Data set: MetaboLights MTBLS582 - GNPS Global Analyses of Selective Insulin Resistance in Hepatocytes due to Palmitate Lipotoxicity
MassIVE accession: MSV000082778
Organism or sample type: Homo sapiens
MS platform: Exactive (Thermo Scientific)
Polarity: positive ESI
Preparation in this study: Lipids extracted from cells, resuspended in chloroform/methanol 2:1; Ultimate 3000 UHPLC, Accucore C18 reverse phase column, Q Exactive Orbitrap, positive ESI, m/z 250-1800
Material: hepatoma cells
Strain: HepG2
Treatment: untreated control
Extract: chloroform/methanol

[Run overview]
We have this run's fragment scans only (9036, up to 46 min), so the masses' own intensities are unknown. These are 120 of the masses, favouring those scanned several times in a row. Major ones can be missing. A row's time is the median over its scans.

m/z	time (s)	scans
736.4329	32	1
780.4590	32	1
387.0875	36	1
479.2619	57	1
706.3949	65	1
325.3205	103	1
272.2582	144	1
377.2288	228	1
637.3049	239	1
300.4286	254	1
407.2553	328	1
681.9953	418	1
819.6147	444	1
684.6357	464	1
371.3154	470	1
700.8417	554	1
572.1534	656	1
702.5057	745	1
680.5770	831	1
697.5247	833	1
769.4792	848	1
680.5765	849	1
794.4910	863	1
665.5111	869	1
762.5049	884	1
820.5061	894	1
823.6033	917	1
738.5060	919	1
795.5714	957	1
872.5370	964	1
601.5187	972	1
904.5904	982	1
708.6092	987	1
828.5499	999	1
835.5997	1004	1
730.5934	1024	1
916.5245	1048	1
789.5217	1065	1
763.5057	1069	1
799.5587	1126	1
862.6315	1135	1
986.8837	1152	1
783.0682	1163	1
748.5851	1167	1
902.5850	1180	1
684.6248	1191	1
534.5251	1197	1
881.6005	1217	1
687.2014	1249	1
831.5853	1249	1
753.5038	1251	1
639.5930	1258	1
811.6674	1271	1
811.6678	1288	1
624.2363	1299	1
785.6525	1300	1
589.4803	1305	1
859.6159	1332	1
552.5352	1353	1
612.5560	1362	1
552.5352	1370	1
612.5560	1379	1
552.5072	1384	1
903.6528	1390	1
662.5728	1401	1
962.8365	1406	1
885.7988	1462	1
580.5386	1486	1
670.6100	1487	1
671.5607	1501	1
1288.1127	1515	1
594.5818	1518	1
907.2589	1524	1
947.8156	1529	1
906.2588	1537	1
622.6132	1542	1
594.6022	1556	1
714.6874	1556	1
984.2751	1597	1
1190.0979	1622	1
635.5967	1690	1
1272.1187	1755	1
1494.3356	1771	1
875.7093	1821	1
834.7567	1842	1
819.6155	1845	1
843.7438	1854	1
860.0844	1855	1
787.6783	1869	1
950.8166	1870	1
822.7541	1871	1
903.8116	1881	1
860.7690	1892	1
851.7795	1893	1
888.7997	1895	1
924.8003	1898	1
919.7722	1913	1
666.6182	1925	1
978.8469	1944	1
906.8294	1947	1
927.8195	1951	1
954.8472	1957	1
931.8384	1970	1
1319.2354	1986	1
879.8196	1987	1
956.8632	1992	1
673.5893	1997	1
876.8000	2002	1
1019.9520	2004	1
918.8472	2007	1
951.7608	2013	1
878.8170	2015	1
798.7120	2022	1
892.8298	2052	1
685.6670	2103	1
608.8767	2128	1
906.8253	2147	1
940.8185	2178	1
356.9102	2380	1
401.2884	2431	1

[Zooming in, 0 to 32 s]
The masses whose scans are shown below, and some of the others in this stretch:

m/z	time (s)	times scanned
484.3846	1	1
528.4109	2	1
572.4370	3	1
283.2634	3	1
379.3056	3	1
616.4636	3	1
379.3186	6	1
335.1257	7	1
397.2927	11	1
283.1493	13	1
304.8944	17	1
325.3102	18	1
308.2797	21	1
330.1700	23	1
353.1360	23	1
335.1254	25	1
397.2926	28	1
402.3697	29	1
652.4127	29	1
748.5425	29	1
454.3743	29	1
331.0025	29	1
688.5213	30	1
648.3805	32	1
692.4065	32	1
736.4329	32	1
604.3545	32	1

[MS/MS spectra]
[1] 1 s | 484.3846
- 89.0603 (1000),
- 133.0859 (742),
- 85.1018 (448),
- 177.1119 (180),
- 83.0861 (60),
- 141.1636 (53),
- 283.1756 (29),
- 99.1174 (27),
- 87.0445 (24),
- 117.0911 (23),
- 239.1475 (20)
[M+NH4]+ of C24H50O8; a weak lead is CCCCCCCCCCOCCOCCOCCOCCOCCOCCOCCO or something close to it. Likely class: Organooxygen compounds.
Annotated peaks: 83.0861 = C6H11+ | 85.1018 = C6H13+ | 89.0603 = C4H9O2+ | 133.0859 = C6H13O3+ | 141.1636 = C10H21+ | 177.1119 = C8H17O4+

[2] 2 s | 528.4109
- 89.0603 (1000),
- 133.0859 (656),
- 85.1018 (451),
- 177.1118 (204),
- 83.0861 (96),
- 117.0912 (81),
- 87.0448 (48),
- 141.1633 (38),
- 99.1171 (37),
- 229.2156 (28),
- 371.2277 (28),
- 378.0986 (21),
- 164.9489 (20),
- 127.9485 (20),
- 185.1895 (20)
[M+NH4]+ of C26H54O9; a weak lead is CCCCCCCCCCOCCOCCOCCOCCOCCOCCOCCOCCO or something close to it.
Annotated peaks: 83.0861 = C6H11+ | 85.1018 = C6H13+ | 87.0448 = C4H7O2+ | 89.0603 = C4H9O2+ | 117.0912 = C6H13O2+ | 133.0859 = C6H13O3+ | 177.1118 = C8H17O4+

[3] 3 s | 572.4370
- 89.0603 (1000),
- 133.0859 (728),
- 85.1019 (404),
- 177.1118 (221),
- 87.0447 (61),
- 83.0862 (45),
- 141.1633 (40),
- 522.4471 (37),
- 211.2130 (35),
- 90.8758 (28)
[M+NH4]+ of C28H58O10; a weak lead is CCCCCCCCCCOCCOCCOCCOCCOCCOCCOCCOCCOCCO or something close to it.
Annotated peaks: 83.0862 = C6H11+ | 85.1019 = C6H13+ | 87.0447 = C4H7O2+ | 89.0603 = C4H9O2+ | 133.0859 = C6H13O3+
Chance of each structure for C28H58O10 [M+NH4]+: CCCCCCCCCCOCCOCCOCCOCCOCCOCCOCCOCCOCCO 0.32 | CC(C)CCCCCCCOCCOCCOCCOCCOCCOCCOCCOCCOCCO 0.04 | other 0.64

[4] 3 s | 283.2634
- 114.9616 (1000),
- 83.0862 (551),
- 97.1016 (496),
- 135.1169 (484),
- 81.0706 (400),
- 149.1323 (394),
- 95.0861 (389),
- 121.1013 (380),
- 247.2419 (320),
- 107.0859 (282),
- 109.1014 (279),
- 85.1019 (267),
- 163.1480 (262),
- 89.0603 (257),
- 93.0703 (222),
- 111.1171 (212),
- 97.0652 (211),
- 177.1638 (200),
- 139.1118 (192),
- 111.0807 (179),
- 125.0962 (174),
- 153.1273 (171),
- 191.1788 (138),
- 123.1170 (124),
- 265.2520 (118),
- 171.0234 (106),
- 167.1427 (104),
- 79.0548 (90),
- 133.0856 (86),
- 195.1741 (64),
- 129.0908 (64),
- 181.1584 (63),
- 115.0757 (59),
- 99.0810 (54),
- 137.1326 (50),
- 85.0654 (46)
The ion is C18H35O2+.
Annotated peaks: 79.0548 = C6H7+ | 81.0706 = C6H9+ | 83.0862 = C6H11+ | 85.0654 = C5H9O+ (loss of C13H26O) | 85.1019 = C6H13+ (loss of C12H22O2) | 93.0703 = C7H9+ | 95.0861 = C7H11+ (loss of C11H24O2) | 97.0652 = C6H9O+ (loss of C12H26O) | 97.1016 = C7H13+ (loss of C11H22O2) | 99.0810 = C6H11O+ (loss of C12H24O) | 107.0859 = C8H11+ | 109.1014 = C8H13+ (loss of C10H22O2) | 111.0807 = C7H11O+ (loss of C11H24O) | 111.1171 = C8H15+ (loss of C10H20O2) | 115.0757 = C6H11O2+ (loss of C12H24) | 121.1013 = C9H13+ | 123.1170 = C9H15+ (loss of C9H20O2) | 125.0962 = C8H13O+ (loss of C10H22O) | 129.0908 = C7H13O2+ (loss of C11H22) | 135.1169 = C10H15+ | 137.1326 = C10H17+ (loss of C8H18O2) | 139.1118 = C9H15O+ (loss of C9H20O) | 149.1323 = C11H17+ | 153.1273 = C10H17O+ (loss of C8H18O) | 167.1427 = C11H19O+ (loss of C7H16O) | 181.1584 = C12H21O+ (loss of C6H14O) | 195.1741 = C13H23O+ (loss of C5H12O)

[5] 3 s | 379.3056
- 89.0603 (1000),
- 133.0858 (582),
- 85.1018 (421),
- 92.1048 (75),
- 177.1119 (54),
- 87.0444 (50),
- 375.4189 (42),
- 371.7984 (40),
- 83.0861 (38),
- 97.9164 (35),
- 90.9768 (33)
[M+H]+ of C20H42O6; a weak lead is 2-[2-[2-[2-(2-decoxyethoxy)ethoxy]ethoxy]ethoxy]ethanol, CCCCCCCCCCOCCOCCOCCOCCOCCO or something close to it. Likely class: Organooxygen compounds.
Annotated peaks: 85.1018 = C6H13+ | 87.0444 = C4H7O2+ | 89.0603 = C4H9O2+ | 133.0858 = C6H13O3+ | 177.1119 = C8H17O4+
Chance of each structure for C20H42O6 [M+H]+: 2-[2-[2-[2-(2-decoxyethoxy)ethoxy]ethoxy]ethoxy]ethanol, CCCCCCCCCCOCCOCCOCCOCCOCCO 0.37 | CCCCCCC(C)CCOCCOCCOCCOCCOCCO 0.06 | other 0.57

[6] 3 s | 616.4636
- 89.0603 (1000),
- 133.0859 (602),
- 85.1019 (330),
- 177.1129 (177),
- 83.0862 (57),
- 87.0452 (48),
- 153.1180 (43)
[M+NH4]+ of C30H62O11; a weak lead is CCCCCCCCCCOCCOCCOCCOCCOCCOCCOCCOCCOCCOCCO or something close to it. Likely class: Organooxygen compounds.
Annotated peaks: 83.0862 = C6H11+ | 85.1019 = C6H13+ | 87.0452 = C4H7O2+ | 89.0603 = C4H9O2+ | 133.0859 = C6H13O3+ | 177.1129 = C8H17O4+
Chance of each structure for C30H62O11 [M+NH4]+: CCCCCCCCCCOCCOCCOCCOCCOCCOCCOCCOCCOCCOCCO 0.37 | other 0.63

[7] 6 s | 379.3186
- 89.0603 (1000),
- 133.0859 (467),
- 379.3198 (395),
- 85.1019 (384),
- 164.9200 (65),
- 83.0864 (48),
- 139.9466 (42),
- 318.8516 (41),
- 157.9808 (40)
Tentative composition C22H44NaO3+.
Annotated peaks: 83.0864 = C6H11+ | 85.1019 = C6H13+ | 379.3198 = precursor

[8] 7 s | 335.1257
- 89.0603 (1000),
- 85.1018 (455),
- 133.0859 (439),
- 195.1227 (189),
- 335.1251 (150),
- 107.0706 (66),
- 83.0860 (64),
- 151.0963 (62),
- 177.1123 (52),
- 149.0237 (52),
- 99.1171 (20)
[M+Na]+ of C19H20O4; a weak lead is c1cc(OCC2CO2)ccc1Cc1ccc(OCC2CO2)cc1 or something close to it. Another ion of the same compound would help confirm this.
Annotated peaks: 83.0860 = C6H11+ | 85.1018 = C6H13+ | 107.0706 = C4H11O3+ | 149.0237 = C8H5O3+ (loss of C11H15NaO) | 335.1251 = precursor

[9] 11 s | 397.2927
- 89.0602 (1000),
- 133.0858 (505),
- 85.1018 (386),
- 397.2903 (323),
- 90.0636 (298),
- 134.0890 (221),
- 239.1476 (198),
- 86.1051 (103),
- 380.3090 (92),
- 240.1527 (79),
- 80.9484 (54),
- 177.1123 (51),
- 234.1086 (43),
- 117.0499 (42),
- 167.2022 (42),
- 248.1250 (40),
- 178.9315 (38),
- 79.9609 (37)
By mass alone: 89.0602 C4H9O2+, 85.1018 C6H13+. Possible markers: 89.0602 (polyethylene glycol unit). No confident formula. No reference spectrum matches.

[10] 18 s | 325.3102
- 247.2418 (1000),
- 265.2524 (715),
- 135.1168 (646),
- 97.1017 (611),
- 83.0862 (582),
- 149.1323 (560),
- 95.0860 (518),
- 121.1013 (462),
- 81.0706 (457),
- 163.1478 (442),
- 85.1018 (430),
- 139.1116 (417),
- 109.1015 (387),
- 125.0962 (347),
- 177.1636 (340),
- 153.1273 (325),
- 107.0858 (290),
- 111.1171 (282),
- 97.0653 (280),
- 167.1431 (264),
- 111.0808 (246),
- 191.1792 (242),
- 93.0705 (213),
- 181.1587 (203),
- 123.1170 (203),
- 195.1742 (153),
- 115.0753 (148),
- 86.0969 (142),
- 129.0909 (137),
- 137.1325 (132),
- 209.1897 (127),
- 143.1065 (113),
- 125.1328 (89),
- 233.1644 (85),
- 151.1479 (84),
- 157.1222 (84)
By mass alone: 137.1325 C10H17+, 125.1328 C9H17+, 125.0962 C8H13O+, 123.1170 C9H15+, 121.1013 C9H13+, 115.0753 C6H11O2+, 111.1171 C8H15+, 111.0808 C7H11O+, 109.1015 C8H13+, 107.0858 C8H11+, 97.1017 C7H13+, 97.0653 C6H9O+, 95.0860 C7H11+, 93.0705 C7H9+, 86.0969 C5H12N+, 85.1018 C6H13+, 83.0862 C6H11+, 81.0706 C6H9+. No confident formula. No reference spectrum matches.

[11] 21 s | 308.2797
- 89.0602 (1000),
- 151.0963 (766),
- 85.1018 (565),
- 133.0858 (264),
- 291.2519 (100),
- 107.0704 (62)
[M+NH4]+ of C16H34O4; a weak lead is 2-[2-(2-decoxyethoxy)ethoxy]ethanol, CCCCCCCCCCOCCOCCOCCO or something close to it.
Annotated peaks: 85.1018 = C6H13+ | 107.0704 = C4H11O3+ | 151.0963 = C6H15O4+ (loss of C10H23N)
Chance of each structure for C16H34O4 [M+NH4]+: 2-[2-(2-decoxyethoxy)ethoxy]ethanol, CCCCCCCCCCOCCOCCOCCO 0.34 | 2-[2-[2-(8-methylnonoxy)ethoxy]ethoxy]ethanol, CC(C)CCCCCCCOCCOCCOCCO 0.11 | other 0.55

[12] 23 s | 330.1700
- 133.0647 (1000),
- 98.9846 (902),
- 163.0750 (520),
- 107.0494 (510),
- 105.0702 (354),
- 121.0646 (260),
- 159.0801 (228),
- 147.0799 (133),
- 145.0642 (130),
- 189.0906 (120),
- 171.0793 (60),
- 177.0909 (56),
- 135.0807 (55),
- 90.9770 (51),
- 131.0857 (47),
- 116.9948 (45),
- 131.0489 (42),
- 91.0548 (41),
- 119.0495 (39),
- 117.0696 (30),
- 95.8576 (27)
[M+NH4]+ of C19H20O4; a weak lead is c1cc(OCC2CO2)ccc1Cc1ccc(OCC2CO2)cc1 or something close to it. Likely class: Benzene and substituted derivatives.
Annotated peaks: 91.0548 = C7H7+ | 105.0702 = C8H9+ | 107.0494 = C7H7O+ | 121.0646 = C8H9O+ | 131.0489 = C9H7O+ (loss of C10H17NO3) | 131.0857 = C10H11+ (loss of C9H13NO4) | 133.0647 = C9H9O+ (loss of C10H15NO3) | 135.0807 = C9H11O+ (loss of C10H13NO3) | 159.0801 = C11H11O+ (loss of C8H13NO3) | 163.0750 = C10H11O2+ (loss of C9H13NO2) | 177.0909 = C11H13O2+ (loss of C8H11NO2)
Chance of each structure for C19H20O4 [M+NH4]+: c1cc(OCC2CO2)ccc1Cc1ccc(OCC2CO2)cc1 0.15 | c1ccc(OCC2CO2)c(Cc2ccccc2OCC2CO2)c1 0.12 | c1ccc(OCC2CO2)c(Cc2ccc(OCC3CO3)cc2)c1 0.07 | other 0.66

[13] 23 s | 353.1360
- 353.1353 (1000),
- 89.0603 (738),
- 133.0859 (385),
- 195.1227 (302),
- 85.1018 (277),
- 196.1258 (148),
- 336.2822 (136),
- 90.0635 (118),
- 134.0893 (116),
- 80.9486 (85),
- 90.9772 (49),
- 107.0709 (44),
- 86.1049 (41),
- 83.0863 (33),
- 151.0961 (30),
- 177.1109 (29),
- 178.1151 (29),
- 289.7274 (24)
By mass alone: 133.0859 C6H13O3+, 107.0709 C4H11O3+, 89.0603 C4H9O2+, 85.1018 C6H13+. Possible markers: 133.0859 (polyethylene glycol unit), 89.0603 (polyethylene glycol unit). No confident formula. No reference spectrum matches.

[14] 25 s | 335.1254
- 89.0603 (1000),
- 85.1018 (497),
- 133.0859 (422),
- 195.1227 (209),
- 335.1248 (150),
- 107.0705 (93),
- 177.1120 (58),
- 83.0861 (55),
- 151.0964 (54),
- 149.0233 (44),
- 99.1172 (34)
[M+Na]+ of C19H20O4; a weak lead is c1cc(OCC2CO2)ccc1Cc1ccc(OCC2CO2)cc1 or something close to it. Another ion of the same compound would help confirm this.
Annotated peaks: 83.0861 = C6H11+ | 85.1018 = C6H13+ | 107.0705 = C4H11O3+ | 149.0233 = C8H5O3+ (loss of C11H15NaO) | 335.1248 = precursor

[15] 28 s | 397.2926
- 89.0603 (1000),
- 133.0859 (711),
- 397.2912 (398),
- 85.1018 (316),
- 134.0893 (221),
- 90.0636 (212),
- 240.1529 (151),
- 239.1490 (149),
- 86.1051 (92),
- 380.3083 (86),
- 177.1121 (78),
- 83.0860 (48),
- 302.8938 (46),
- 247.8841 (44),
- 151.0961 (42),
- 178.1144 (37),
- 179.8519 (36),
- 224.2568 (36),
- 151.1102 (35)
By mass alone: 133.0859 C6H13O3+, 89.0603 C4H9O2+, 85.1018 C6H13+. Possible markers: 133.0859 (polyethylene glycol unit), 89.0603 (polyethylene glycol unit). No confident formula. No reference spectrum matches.

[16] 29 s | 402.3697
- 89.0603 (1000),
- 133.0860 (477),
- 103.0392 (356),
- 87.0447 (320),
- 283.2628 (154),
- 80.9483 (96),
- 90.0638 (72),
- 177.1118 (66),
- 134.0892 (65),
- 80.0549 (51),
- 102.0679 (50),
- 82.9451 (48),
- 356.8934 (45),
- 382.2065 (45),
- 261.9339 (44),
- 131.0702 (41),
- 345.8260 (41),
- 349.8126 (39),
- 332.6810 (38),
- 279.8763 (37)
By mass alone: 133.0860 C6H13O3+, 103.0392 C4H7O3+, 89.0603 C4H9O2+, 87.0447 C4H7O2+. Possible markers: 133.0860 (polyethylene glycol unit), 89.0603 (polyethylene glycol unit). No confident formula. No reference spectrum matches.

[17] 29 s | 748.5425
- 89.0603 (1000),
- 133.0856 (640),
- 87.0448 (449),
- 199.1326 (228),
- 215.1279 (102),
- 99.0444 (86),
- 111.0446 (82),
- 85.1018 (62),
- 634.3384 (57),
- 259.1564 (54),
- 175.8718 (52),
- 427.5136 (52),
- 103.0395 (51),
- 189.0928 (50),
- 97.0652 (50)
Likely formula C36H74O14 ([M+NH4]+, ion C36H78NO14+). Likely class: Organooxygen compounds.
Annotated peaks: 85.1018 = C6H13+ | 87.0448 = C4H7O2+ | 89.0603 = C4H9O2+ | 97.0652 = C6H9O+ | 99.0444 = C5H7O2+ | 103.0395 = C4H7O3+ | 111.0446 = C6H7O2+ | 133.0856 = C6H13O3+ | 215.1279 = C11H19O4+
Chance of each structure for C36H74O14 [M+NH4]+: CCCCCCCCCCOCCOCCOCCOCCOCCOCCOCCOCCOCCOCCOCCOCCOCCO 0.48 | other 0.52

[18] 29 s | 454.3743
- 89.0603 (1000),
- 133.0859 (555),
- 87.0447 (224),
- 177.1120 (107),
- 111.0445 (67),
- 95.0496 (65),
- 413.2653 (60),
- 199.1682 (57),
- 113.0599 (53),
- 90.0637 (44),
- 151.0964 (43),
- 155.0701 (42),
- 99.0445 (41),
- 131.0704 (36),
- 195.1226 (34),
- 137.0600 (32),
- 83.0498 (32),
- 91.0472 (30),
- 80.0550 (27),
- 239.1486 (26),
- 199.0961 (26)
By mass alone: 133.0859 C6H13O3+, 113.0599 C6H9O2+, 111.0445 C6H7O2+, 95.0496 C6H7O+, 89.0603 C4H9O2+, 87.0447 C4H7O2+. Possible markers: 133.0859 (polyethylene glycol unit), 89.0603 (polyethylene glycol unit). No confident formula. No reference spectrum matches.

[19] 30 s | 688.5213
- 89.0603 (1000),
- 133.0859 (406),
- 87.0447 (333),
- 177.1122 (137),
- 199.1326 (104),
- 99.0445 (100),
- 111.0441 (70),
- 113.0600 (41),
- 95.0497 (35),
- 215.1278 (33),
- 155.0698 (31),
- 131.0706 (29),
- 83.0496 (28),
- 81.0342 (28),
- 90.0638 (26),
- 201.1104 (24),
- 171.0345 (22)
Likely formula C34H70O12 ([M+NH4]+, ion C34H74NO12+).
Annotated peaks: 87.0447 = C4H7O2+ | 89.0603 = C4H9O2+ | 99.0445 = C5H7O2+ | 111.0441 = C6H7O2+ | 113.0600 = C6H9O2+ | 133.0859 = C6H13O3+ | 177.1122 = C8H17O4+ | 199.1326 = C11H19O3+
Chance of each structure for C34H70O12 [M+NH4]+: CCCCCCCCCCCCOCCOCCOCCOCCOCCOCCOCCOCCOCCOCCOCCO 0.36 | CCCCCCCCCCC(C)OCCOCCOCCOCCOCCOCCOCCOCCOCCOCCOCCO (in silico) 0.04 | other 0.60

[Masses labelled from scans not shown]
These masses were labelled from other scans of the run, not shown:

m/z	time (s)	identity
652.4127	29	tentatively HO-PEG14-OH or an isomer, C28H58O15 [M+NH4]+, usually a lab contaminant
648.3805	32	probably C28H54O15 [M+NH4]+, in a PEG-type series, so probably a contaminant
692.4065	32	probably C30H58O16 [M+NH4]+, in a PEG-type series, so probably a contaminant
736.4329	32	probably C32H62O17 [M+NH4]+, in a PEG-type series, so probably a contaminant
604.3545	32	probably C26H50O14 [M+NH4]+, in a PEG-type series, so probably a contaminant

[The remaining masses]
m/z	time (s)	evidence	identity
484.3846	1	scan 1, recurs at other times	tentatively CCCCCCCCCCOCCOCCOCCOCCOCCOCCOCCO or an isomer, C24H50O8 [M+NH4]+, usually a lab contaminant (perhaps background, or a peak's tail)
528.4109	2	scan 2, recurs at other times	tentatively CCCCCCCCCCOCCOCCOCCOCCOCCOCCOCCOCCO or an isomer, C26H54O9 [M+NH4]+, usually a lab contaminant (perhaps background, or a peak's tail)
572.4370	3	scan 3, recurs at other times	tentatively CCCCCCCCCCOCCOCCOCCOCCOCCOCCOCCOCCOCCO or an isomer, C28H58O10 [M+NH4]+, usually a lab contaminant (perhaps background, or a peak's tail)
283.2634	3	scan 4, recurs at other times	C18H35O2+ (perhaps background, or a peak's tail)
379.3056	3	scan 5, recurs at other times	tentatively 2-[2-[2-[2-(2-decoxyethoxy)ethoxy]ethoxy]ethoxy]ethanol or an isomer, C20H42O6 [M+H]+, usually a lab contaminant (perhaps background, or a peak's tail)
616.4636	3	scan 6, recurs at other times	tentatively CCCCCCCCCCOCCOCCOCCOCCOCCOCCOCCOCCOCCOCCO or an isomer, C30H62O11 [M+NH4]+, usually a lab contaminant (perhaps background, or a peak's tail)
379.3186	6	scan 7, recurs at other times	tentatively C22H44NaO3+ (perhaps background, or a peak's tail)
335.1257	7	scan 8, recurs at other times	tentatively c1cc(OCC2CO2)ccc1Cc1ccc(OCC2CO2)cc1 or an isomer, C19H20O4 [M+Na]+, usually a lab contaminant (perhaps background, or a peak's tail)
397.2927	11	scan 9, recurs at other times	no label (perhaps background, or a peak's tail)
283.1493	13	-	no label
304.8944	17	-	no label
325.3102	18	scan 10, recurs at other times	no label (perhaps background, or a peak's tail)
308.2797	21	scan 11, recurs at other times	tentatively 2-[2-(2-decoxyethoxy)ethoxy]ethanol or an isomer, C16H34O4 [M+NH4]+, usually a lab contaminant (perhaps background, or a peak's tail)
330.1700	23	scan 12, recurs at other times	tentatively c1cc(OCC2CO2)ccc1Cc1ccc(OCC2CO2)cc1 or an isomer, C19H20O4 [M+NH4]+, usually a lab contaminant (perhaps background, or a peak's tail)
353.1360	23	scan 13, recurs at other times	no label (perhaps background, or a peak's tail)
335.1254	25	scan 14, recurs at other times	tentatively c1cc(OCC2CO2)ccc1Cc1ccc(OCC2CO2)cc1 or an isomer, C19H20O4 [M+Na]+, usually a lab contaminant (perhaps background, or a peak's tail)
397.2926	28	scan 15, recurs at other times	no label (perhaps background, or a peak's tail)
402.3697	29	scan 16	no label
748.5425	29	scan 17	probably C36H74O14 [M+NH4]+
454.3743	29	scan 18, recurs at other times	no label (perhaps background, or a peak's tail)
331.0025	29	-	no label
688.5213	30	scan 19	probably C34H70O12 [M+NH4]+